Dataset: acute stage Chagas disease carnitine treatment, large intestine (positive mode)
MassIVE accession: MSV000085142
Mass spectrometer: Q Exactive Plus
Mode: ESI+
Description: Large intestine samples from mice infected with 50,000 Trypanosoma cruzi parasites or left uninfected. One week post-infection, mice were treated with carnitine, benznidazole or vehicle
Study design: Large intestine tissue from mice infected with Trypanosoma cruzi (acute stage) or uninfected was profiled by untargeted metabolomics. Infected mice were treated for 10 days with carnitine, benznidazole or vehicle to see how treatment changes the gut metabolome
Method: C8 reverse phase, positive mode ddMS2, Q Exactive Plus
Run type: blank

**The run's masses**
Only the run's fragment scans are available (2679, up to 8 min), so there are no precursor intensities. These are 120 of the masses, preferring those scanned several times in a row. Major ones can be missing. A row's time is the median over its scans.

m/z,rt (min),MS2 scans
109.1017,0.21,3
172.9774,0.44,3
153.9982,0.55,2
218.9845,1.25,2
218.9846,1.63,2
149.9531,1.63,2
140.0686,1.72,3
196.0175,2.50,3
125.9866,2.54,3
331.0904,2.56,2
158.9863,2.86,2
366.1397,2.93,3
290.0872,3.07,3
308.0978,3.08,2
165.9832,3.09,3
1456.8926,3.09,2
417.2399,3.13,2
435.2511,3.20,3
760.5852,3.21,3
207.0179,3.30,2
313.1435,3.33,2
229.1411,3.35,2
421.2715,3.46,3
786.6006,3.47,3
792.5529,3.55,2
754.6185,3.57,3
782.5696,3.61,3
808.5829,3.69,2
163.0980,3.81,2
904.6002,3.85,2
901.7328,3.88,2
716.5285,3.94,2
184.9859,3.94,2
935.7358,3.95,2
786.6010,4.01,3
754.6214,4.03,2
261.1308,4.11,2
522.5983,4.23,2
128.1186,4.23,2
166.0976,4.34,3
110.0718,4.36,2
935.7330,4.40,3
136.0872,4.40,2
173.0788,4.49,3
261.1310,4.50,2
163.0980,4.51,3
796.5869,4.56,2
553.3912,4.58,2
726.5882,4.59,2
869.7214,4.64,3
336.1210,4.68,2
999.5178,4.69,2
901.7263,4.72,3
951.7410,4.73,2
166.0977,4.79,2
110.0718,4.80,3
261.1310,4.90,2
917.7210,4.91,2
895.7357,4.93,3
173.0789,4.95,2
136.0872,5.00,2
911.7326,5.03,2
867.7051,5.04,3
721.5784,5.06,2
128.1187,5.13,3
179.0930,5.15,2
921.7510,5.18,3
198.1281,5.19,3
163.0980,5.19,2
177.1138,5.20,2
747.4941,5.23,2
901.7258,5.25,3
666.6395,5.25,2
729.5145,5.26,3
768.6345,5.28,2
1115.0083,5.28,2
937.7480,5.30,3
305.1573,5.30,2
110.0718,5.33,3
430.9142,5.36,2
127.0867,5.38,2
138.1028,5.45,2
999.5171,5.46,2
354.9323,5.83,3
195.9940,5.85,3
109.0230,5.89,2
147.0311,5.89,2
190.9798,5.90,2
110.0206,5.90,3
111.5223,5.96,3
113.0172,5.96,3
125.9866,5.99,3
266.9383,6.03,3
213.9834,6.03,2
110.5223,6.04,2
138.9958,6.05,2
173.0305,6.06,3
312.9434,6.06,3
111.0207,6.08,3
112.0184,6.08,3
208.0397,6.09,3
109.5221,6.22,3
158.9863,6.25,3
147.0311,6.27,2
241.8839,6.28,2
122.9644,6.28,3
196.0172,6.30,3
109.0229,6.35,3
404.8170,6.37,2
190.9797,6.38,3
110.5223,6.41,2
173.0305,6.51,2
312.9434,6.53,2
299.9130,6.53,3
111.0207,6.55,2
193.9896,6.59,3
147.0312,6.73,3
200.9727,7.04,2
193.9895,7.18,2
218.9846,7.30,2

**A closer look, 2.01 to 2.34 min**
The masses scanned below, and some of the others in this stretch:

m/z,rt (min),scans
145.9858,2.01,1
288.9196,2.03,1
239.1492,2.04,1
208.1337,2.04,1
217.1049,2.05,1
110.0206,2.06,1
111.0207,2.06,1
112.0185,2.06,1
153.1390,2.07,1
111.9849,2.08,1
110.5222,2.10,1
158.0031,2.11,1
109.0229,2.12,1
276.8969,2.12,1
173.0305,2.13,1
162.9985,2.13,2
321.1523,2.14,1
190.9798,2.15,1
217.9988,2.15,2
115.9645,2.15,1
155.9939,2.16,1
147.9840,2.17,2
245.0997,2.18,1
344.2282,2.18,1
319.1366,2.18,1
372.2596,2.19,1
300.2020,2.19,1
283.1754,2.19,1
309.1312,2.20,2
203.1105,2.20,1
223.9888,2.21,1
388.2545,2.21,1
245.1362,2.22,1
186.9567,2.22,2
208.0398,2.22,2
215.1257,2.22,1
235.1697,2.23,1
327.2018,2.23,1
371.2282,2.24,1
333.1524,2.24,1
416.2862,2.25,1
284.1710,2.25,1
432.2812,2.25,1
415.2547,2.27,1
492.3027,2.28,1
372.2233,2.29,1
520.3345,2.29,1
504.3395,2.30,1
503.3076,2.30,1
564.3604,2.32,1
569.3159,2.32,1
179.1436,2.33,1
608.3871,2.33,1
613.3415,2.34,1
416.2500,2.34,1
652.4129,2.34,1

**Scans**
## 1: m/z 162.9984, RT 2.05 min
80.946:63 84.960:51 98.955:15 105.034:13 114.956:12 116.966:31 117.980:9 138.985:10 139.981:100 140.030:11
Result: Reads as inorganic or metal-containing ion. (p = 0.80)

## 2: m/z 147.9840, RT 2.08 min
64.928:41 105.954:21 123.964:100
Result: Reads as inorganic or metal-containing ion. (p = 0.80)

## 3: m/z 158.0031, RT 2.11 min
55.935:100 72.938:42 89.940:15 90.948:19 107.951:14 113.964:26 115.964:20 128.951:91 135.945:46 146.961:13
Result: Reads as inorganic or metal-containing ion. (p = 0.80)

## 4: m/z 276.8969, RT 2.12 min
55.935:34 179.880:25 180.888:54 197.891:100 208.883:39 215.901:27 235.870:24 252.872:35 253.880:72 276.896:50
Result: Reads as inorganic or metal-containing ion. (p = 0.80)

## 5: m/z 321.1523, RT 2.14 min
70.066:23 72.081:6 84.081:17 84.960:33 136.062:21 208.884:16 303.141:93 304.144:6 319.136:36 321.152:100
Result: Losses from the precursor: H2O to 303.141. By mass alone: 84.081 C5H10N+, 72.081 C4H10N+, 70.066 C4H8N+. Possible markers: 84.081 (lysine or pipecolate immonium), 70.066 (proline immonium).

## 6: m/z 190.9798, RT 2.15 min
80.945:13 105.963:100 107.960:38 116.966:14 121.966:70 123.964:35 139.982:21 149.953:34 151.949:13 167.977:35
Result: Reads as inorganic or metal-containing ion. (p = 0.80)

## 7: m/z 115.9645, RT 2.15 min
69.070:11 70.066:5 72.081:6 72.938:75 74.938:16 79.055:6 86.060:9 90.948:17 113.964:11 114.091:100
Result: Reads as inorganic or metal-containing ion. A better scan would help confirm this. (p = 0.70)

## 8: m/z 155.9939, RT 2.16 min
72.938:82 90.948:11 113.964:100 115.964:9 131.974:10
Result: Reads as inorganic or metal-containing ion. (p = 0.80)

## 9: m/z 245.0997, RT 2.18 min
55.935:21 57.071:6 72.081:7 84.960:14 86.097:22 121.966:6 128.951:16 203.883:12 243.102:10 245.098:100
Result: By mass alone: 86.097 C5H12N+, 72.081 C4H10N+, 57.071 C4H9+. Possible markers: 86.097 (leucine or isoleucine immonium).

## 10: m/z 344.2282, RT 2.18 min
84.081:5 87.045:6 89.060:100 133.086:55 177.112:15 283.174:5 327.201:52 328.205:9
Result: Best structure, with high confidence: heptaethylene glycol, OCCOCCOCCOCCOCCOCCOCCO (C14H30O8, [M+NH4]+). (p = 0.96).
Peak assignments:
- 87.045 = C4H7O2+
- 89.060 = C4H9O2+ (*CCOCCO)
- 133.086 = C6H13O3+ (*CCOCCOCCO)
- 177.112 = C8H17O4+ (*CCOCCOCCOCCO)
Candidates for C14H30O8 [M+NH4]+, with the chance of each:
- heptaethylene glycol, OCCOCCOCCOCCOCCOCCOCCO: 96%
- not listed: 4%

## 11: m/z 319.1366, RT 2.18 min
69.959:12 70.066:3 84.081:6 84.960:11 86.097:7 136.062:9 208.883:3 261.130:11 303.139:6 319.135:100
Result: By mass alone: 86.097 C5H12N+, 84.081 C5H10N+, 70.066 C4H8N+. Possible markers: 86.097 (leucine or isoleucine immonium), 84.081 (lysine or pipecolate immonium), 70.066 (proline immonium).

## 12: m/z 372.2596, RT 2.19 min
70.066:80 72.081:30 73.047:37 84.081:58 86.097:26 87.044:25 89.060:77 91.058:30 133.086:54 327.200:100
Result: By mass alone: 89.060 C4H9O2+, 87.044 C4H7O2+, 86.097 C5H12N+, 84.081 C5H10N+, 72.081 C4H10N+, 70.066 C4H8N+. Possible markers: 89.060 (polyethylene glycol unit), 86.097 (leucine or isoleucine immonium), 84.081 (lysine or pipecolate immonium).

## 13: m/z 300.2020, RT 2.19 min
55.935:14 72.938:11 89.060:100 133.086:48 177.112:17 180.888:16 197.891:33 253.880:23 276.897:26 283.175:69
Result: Best structure, with high confidence: Hexaethylene glycol, OCCOCCOCCOCCOCCOCCO (C12H26O7, [M+NH4]+). (p = 0.93). Class: Organooxygen compounds.
Peak assignments:
- 89.060 = C4H9O2+ (*CCOCCO)
- 133.086 = C6H13O3+ (*CCOCCOCCO)
- 283.175 = C12H27O7+ loss of NH3
Candidates for C12H26O7 [M+NH4]+, with the chance of each:
- Hexaethylene glycol, OCCOCCOCCOCCOCCOCCO: 93%
- not listed: 7%

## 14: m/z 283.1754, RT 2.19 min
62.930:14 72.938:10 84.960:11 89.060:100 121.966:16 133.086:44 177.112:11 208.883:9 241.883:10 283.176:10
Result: Comes out with scan 13, and the two masses fit one molecule, C12H26O7, as [M+NH4]+ there and [M+H]+ here. That would make the ion C12H27O7+.
Peak assignments:
- 89.060 = C4H9O2+ loss of C8H18O5
- 133.086 = C6H13O3+ loss of C6H14O4
- 177.112 = C8H17O4+ loss of C4H10O3
- 283.176 = C12H27O7+ precursor

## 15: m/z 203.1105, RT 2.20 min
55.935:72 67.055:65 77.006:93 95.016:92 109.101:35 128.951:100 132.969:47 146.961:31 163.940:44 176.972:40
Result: Composition C10H19O2S+; not identified further. A better scan would help confirm this. Much of the strong signal is not assigned to this ion.

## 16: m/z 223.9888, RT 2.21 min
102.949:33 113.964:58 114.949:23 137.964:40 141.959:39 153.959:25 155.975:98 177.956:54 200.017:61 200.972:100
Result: Reads as inorganic or metal-containing ion. (p = 0.65)

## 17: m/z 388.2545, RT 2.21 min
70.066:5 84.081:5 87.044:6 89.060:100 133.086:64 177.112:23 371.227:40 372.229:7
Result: Likely Octaethylene glycol, OCCOCCOCCOCCOCCOCCOCCOCCO (C16H34O9, [M+NH4]+). (p = 0.90). Class: Organooxygen compounds.
Peak assignments:
- 87.044 = C4H7O2+
- 89.060 = C4H9O2+ (*CCOCCO)
- 133.086 = C6H13O3+ (*CCOCCOCCO)
- 177.112 = C8H17O4+ (*CCOCCOCCOCCO)
Candidates for C16H34O9 [M+NH4]+, with the chance of each:
- Octaethylene glycol, OCCOCCOCCOCCOCCOCCOCCOCCO: 90%
- not listed: 10%

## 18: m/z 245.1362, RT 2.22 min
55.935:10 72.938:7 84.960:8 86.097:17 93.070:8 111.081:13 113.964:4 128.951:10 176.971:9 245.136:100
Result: By mass alone: 93.070 C7H9+, 86.097 C5H12N+. Possible markers: 86.097 (leucine or isoleucine immonium).

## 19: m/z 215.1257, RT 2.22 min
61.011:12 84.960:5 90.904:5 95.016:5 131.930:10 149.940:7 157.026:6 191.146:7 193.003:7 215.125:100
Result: Not annotated.

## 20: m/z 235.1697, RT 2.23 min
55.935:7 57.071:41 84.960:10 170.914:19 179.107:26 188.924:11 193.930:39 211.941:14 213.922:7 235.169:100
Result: Losses from the precursor: C4H8 to 179.107. By mass alone: 57.071 C4H9+.

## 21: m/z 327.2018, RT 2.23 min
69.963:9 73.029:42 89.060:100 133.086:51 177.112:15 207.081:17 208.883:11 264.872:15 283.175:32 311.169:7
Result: Comes out with scan 10, and the two masses fit one molecule, C14H30O8, as [M+NH4]+ there and [M+H]+ here. Best structure, with high confidence: heptaethylene glycol, OCCOCCOCCOCCOCCOCCOCCO (C14H30O8, [M+H]+). (p = 0.95).
Peak assignments:
- 73.029 = C3H5O2+
- 89.060 = C4H9O2+ (*CCOCCO)
- 133.086 = C6H13O3+ (*CCOCCOCCO)
- 177.112 = C8H17O4+ (*CCOCCOCCOCCO)
- 283.175 = C12H27O7+ loss of C2H4O
Candidates for C14H30O8 [M+H]+, with the chance of each:
- heptaethylene glycol, OCCOCCOCCOCCOCCOCCOCCO: 95%
- not listed: 5%

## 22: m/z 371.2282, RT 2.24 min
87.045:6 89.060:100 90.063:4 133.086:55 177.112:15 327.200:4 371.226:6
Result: Comes out with scan 17, and together they fit one molecule, C16H34O9, as [M+NH4]+ there and [M+H]+ here. Best structure, with high confidence: Octaethylene glycol, OCCOCCOCCOCCOCCOCCOCCOCCO (C16H34O9, [M+H]+). (p = 0.90).
Peak assignments:
- 87.045 = C4H7O2+
- 89.060 = C4H9O2+ (*CCOCCO)
- 133.086 = C6H13O3+ (*CCOCCOCCO)
- 177.112 = C8H17O4+ (*CCOCCOCCOCCO)
- 371.226 = C16H35O9+ precursor
Candidates for C16H34O9 [M+H]+, with the chance of each:
- Octaethylene glycol, OCCOCCOCCOCCOCCOCCOCCOCCO: 90%
- not listed: 10%

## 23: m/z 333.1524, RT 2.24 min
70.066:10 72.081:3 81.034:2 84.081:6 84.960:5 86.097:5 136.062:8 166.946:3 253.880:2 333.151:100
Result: By mass alone: 86.097 C5H12N+, 84.081 C5H10N+, 81.034 C5H5O+, 72.081 C4H10N+, 70.066 C4H8N+. Possible markers: 86.097 (leucine or isoleucine immonium), 84.081 (lysine or pipecolate immonium), 70.066 (proline immonium).

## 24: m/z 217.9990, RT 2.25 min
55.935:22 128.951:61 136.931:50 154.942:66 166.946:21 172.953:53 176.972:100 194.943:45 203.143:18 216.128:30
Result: Reads as inorganic or metal-containing ion. (p = 0.80)

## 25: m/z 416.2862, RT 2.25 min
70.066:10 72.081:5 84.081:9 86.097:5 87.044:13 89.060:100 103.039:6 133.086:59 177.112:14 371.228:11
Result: C18H42NO9+; most likely C18H38O9 as [M+NH4]+. No structure assigned. (p = 0.82).
Peak assignments:
- 87.044 = C4H7O2+
- 89.060 = C4H9O2+
- 103.039 = C4H7O3+
- 133.086 = C6H13O3+
- 177.112 = C8H17O4+
- 371.228 = C16H35O9+ loss of C2H7N
Candidates for C18H38O9 [M+NH4]+, with the chance of each:
- 3,6,9,12,15,18,21,24-octaoxahexacosan-1-ol, CCOCCOCCOCCOCCOCCOCCOCCOCCO: 41%
- not listed: 59%

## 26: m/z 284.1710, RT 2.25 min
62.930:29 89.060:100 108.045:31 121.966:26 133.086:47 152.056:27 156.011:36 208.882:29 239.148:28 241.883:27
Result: Ion formula probably C11H26NO7+. Much of the strong signal is not assigned to this ion.

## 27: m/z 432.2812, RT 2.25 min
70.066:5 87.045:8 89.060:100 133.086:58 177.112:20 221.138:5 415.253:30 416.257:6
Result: Likely Nonaethylene glycol, OCCOCCOCCOCCOCCOCCOCCOCCOCCO (C18H38O10, [M+NH4]+). (p = 0.87).
Peak assignments:
- 87.045 = C4H7O2+
- 89.060 = C4H9O2+ (*CCOCCO)
- 133.086 = C6H13O3+ (*CCOCCOCCO)
- 177.112 = C8H17O4+ (*CCOCCOCCOCCO)
- 221.138 = C10H21O5+ (*CCOCCOCCOCCOCCO)
- 415.253 = C18H39O10+ loss of NH3
Candidates for C18H38O10 [M+NH4]+, with the chance of each:
- Nonaethylene glycol, OCCOCCOCCOCCOCCOCCOCCOCCOCCO: 87%
- not listed: 13%

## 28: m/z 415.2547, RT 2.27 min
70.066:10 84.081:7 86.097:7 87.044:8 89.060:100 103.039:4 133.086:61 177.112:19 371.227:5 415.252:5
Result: Comes out with scan 27, and together they fit one molecule, C18H38O10, as [M+NH4]+ there and [M+H]+ here. Level 3: C18H38O10 | [M+H]+ | Nonaethylene glycol or isomer | OCCOCCOCCOCCOCCOCCOCCOCCOCCO.
Peak assignments:
- 87.044 = C4H7O2+
- 89.060 = C4H9O2+
- 133.086 = C6H13O3+
- 177.112 = C8H17O4+
- 371.227 = C16H35O9+ loss of C2H4O
- 415.252 = C18H39O10+ precursor

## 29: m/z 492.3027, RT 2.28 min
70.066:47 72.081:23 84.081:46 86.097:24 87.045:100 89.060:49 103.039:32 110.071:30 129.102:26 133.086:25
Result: Ion formula probably C20H46NO12+. (p = 0.68). Class: Organooxygen compounds.
Peak assignments:
- 87.045 = C4H7O2+
- 89.060 = C4H9O2+
- 103.039 = C4H7O3+
- 133.086 = C6H13O3+

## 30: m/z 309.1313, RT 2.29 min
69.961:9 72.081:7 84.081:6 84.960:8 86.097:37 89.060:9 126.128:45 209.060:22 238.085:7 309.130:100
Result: By mass alone: 126.128 C8H16N+, 89.060 C4H9O2+, 86.097 C5H12N+, 84.081 C5H10N+, 72.081 C4H10N+. Possible markers: 89.060 (polyethylene glycol unit), 86.097 (leucine or isoleucine immonium).

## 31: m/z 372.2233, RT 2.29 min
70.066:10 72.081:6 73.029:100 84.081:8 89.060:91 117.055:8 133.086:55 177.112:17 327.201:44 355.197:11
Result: C15H34NO9+; most likely C15H30O9 as [M+NH4]+. No structure assigned. (p = 0.97).
Peak assignments:
- 73.029 = C3H5O2+
- 89.060 = C4H9O2+
- 117.055 = C5H9O3+
- 133.086 = C6H13O3+
- 177.112 = C8H17O4+ loss of C7H17NO5
- 355.197 = C15H31O9+ loss of NH3
Candidates for C15H30O9 [M+NH4]+, with the chance of each:
- O=COCCOCCOCCOCCOCCOCCOCCO (in silico): 22%
- O=C(O)CCOCCOCCOCCOCCOCCOCCO: 5%
- not listed: 73%

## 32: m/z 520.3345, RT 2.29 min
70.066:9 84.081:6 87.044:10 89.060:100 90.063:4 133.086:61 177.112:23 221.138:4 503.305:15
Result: Composition C22H50NO12+; not identified further. (p = 0.98). Class: Organooxygen compounds.
Peak assignments:
- 87.044 = C4H7O2+
- 89.060 = C4H9O2+
- 133.086 = C6H13O3+
- 177.112 = C8H17O4+
- 221.138 = C10H21O5+
- 503.305 = C22H47O12+ loss of NH3

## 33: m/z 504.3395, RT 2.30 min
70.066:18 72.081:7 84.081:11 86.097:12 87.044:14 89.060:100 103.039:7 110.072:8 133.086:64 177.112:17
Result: Ion formula probably C22H50NO11+. (p = 0.70).
Peak assignments:
- 87.044 = C4H7O2+
- 89.060 = C4H9O2+
- 103.039 = C4H7O3+
- 133.086 = C6H13O3+
- 177.112 = C8H17O4+

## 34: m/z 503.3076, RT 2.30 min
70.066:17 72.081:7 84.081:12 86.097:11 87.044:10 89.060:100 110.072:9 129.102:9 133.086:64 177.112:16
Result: By mass alone: 133.086 C6H13O3+, 110.072 C5H8N3+, 89.060 C4H9O2+, 87.044 C4H7O2+, 86.097 C5H12N+, 84.081 C5H10N+, 72.081 C4H10N+, 70.066 C4H8N+. Possible markers: 133.086 (polyethylene glycol unit), 89.060 (polyethylene glycol unit), 70.066 (proline immonium). Tentative formulas, best first: C23H43N4O8+, score 0.10.

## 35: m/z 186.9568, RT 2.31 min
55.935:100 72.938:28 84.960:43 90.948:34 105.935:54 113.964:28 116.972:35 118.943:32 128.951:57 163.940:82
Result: Reads as inorganic or metal-containing ion. (p = 0.80)

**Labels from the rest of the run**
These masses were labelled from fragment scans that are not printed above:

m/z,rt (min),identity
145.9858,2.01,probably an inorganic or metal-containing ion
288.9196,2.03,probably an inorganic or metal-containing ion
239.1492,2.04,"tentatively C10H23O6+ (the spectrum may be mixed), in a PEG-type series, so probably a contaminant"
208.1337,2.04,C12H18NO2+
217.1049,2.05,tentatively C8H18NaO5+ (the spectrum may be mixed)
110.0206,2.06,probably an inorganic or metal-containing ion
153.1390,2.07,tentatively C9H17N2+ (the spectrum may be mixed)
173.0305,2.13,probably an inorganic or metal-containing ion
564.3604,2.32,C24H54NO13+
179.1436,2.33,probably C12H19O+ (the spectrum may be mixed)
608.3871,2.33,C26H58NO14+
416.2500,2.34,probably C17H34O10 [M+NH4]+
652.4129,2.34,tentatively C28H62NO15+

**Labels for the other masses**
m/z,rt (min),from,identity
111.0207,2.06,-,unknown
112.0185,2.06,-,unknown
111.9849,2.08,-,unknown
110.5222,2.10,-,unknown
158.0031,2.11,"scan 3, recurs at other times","probably an inorganic or metal-containing ion (perhaps background, or a peak's tail)"
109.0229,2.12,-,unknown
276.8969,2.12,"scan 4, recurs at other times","probably an inorganic or metal-containing ion (perhaps background, or a peak's tail)"
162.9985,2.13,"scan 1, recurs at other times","probably an inorganic or metal-containing ion (perhaps background, or a peak's tail)"
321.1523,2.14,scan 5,unknown
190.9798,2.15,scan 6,probably an inorganic or metal-containing ion
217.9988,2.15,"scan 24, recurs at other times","probably an inorganic or metal-containing ion (perhaps background, or a peak's tail)"
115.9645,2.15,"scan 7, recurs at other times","probably an inorganic or metal-containing ion (perhaps background, or a peak's tail)"
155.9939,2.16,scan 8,probably an inorganic or metal-containing ion
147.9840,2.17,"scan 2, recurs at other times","probably an inorganic or metal-containing ion (perhaps background, or a peak's tail)"
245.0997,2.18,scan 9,unknown
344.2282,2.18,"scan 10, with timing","probably [M+NH4]+ of the molecule that gives 327.2018 (heptaethylene glycol), usually a lab contaminant"
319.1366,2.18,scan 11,unknown
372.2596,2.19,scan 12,unknown
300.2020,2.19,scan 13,"Hexaethylene glycol, C12H26O7 [M+NH4]+, usually a lab contaminant"
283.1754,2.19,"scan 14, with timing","probably [M+H]+ of the molecule that gives 300.2020 (Hexaethylene glycol), usually a lab contaminant"
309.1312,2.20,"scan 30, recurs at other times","unknown (perhaps background, or a peak's tail)"
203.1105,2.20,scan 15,probably C10H19O2S+ (the spectrum may be mixed)
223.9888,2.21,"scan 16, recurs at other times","probably an inorganic or metal-containing ion (perhaps background, or a peak's tail)"
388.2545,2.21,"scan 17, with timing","probably [M+NH4]+ of the molecule that gives 371.2282 (Octaethylene glycol), usually a lab contaminant"
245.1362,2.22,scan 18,unknown
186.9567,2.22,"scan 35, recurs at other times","probably an inorganic or metal-containing ion (perhaps background, or a peak's tail)"
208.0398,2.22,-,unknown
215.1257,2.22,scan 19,unknown
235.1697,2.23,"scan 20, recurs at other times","unknown (perhaps background, or a peak's tail)"
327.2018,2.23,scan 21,"heptaethylene glycol, C14H30O8 [M+H]+, usually a lab contaminant"
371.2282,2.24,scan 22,"Octaethylene glycol, C16H34O9 [M+H]+, usually a lab contaminant"
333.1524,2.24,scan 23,unknown
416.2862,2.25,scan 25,probably C18H38O9 [M+NH4]+
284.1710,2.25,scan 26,tentatively C11H26NO7+ (the spectrum may be mixed)
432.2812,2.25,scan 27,"likely Nonaethylene glycol, C18H38O10 [M+NH4]+, usually a lab contaminant"
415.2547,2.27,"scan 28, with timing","probably [M+H]+ of the molecule that gives 432.2812 (likely Nonaethylene glycol), usually a lab contaminant"
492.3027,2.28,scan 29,tentatively C20H46NO12+
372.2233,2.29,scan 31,probably C15H30O9 [M+NH4]+
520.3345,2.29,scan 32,C22H50NO12+
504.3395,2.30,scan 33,tentatively C22H50NO11+
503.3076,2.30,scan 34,unknown
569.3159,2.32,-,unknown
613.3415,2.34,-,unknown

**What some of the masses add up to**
- At 2.19 min, 2 masses probably come from one molecule, Hexaethylene glycol (C12H26O7), usually a lab contaminant: 300.2020 [M+NH4]+ and 283.1754 [M+H]+.
- At 2.23 min, 2 masses probably come from one molecule, heptaethylene glycol (C14H30O8), usually a lab contaminant: 327.2018 [M+H]+ and 344.2282 [M+NH4]+.
- At 2.24 min, 2 masses probably come from one molecule, Octaethylene glycol (C16H34O9), usually a lab contaminant: 371.2282 [M+H]+ and 388.2545 [M+NH4]+.
- At 2.25 min, 2 masses probably come from one molecule, likely Nonaethylene glycol (C18H38O10), usually a lab contaminant: 432.2812 [M+NH4]+ and 415.2547 [M+H]+.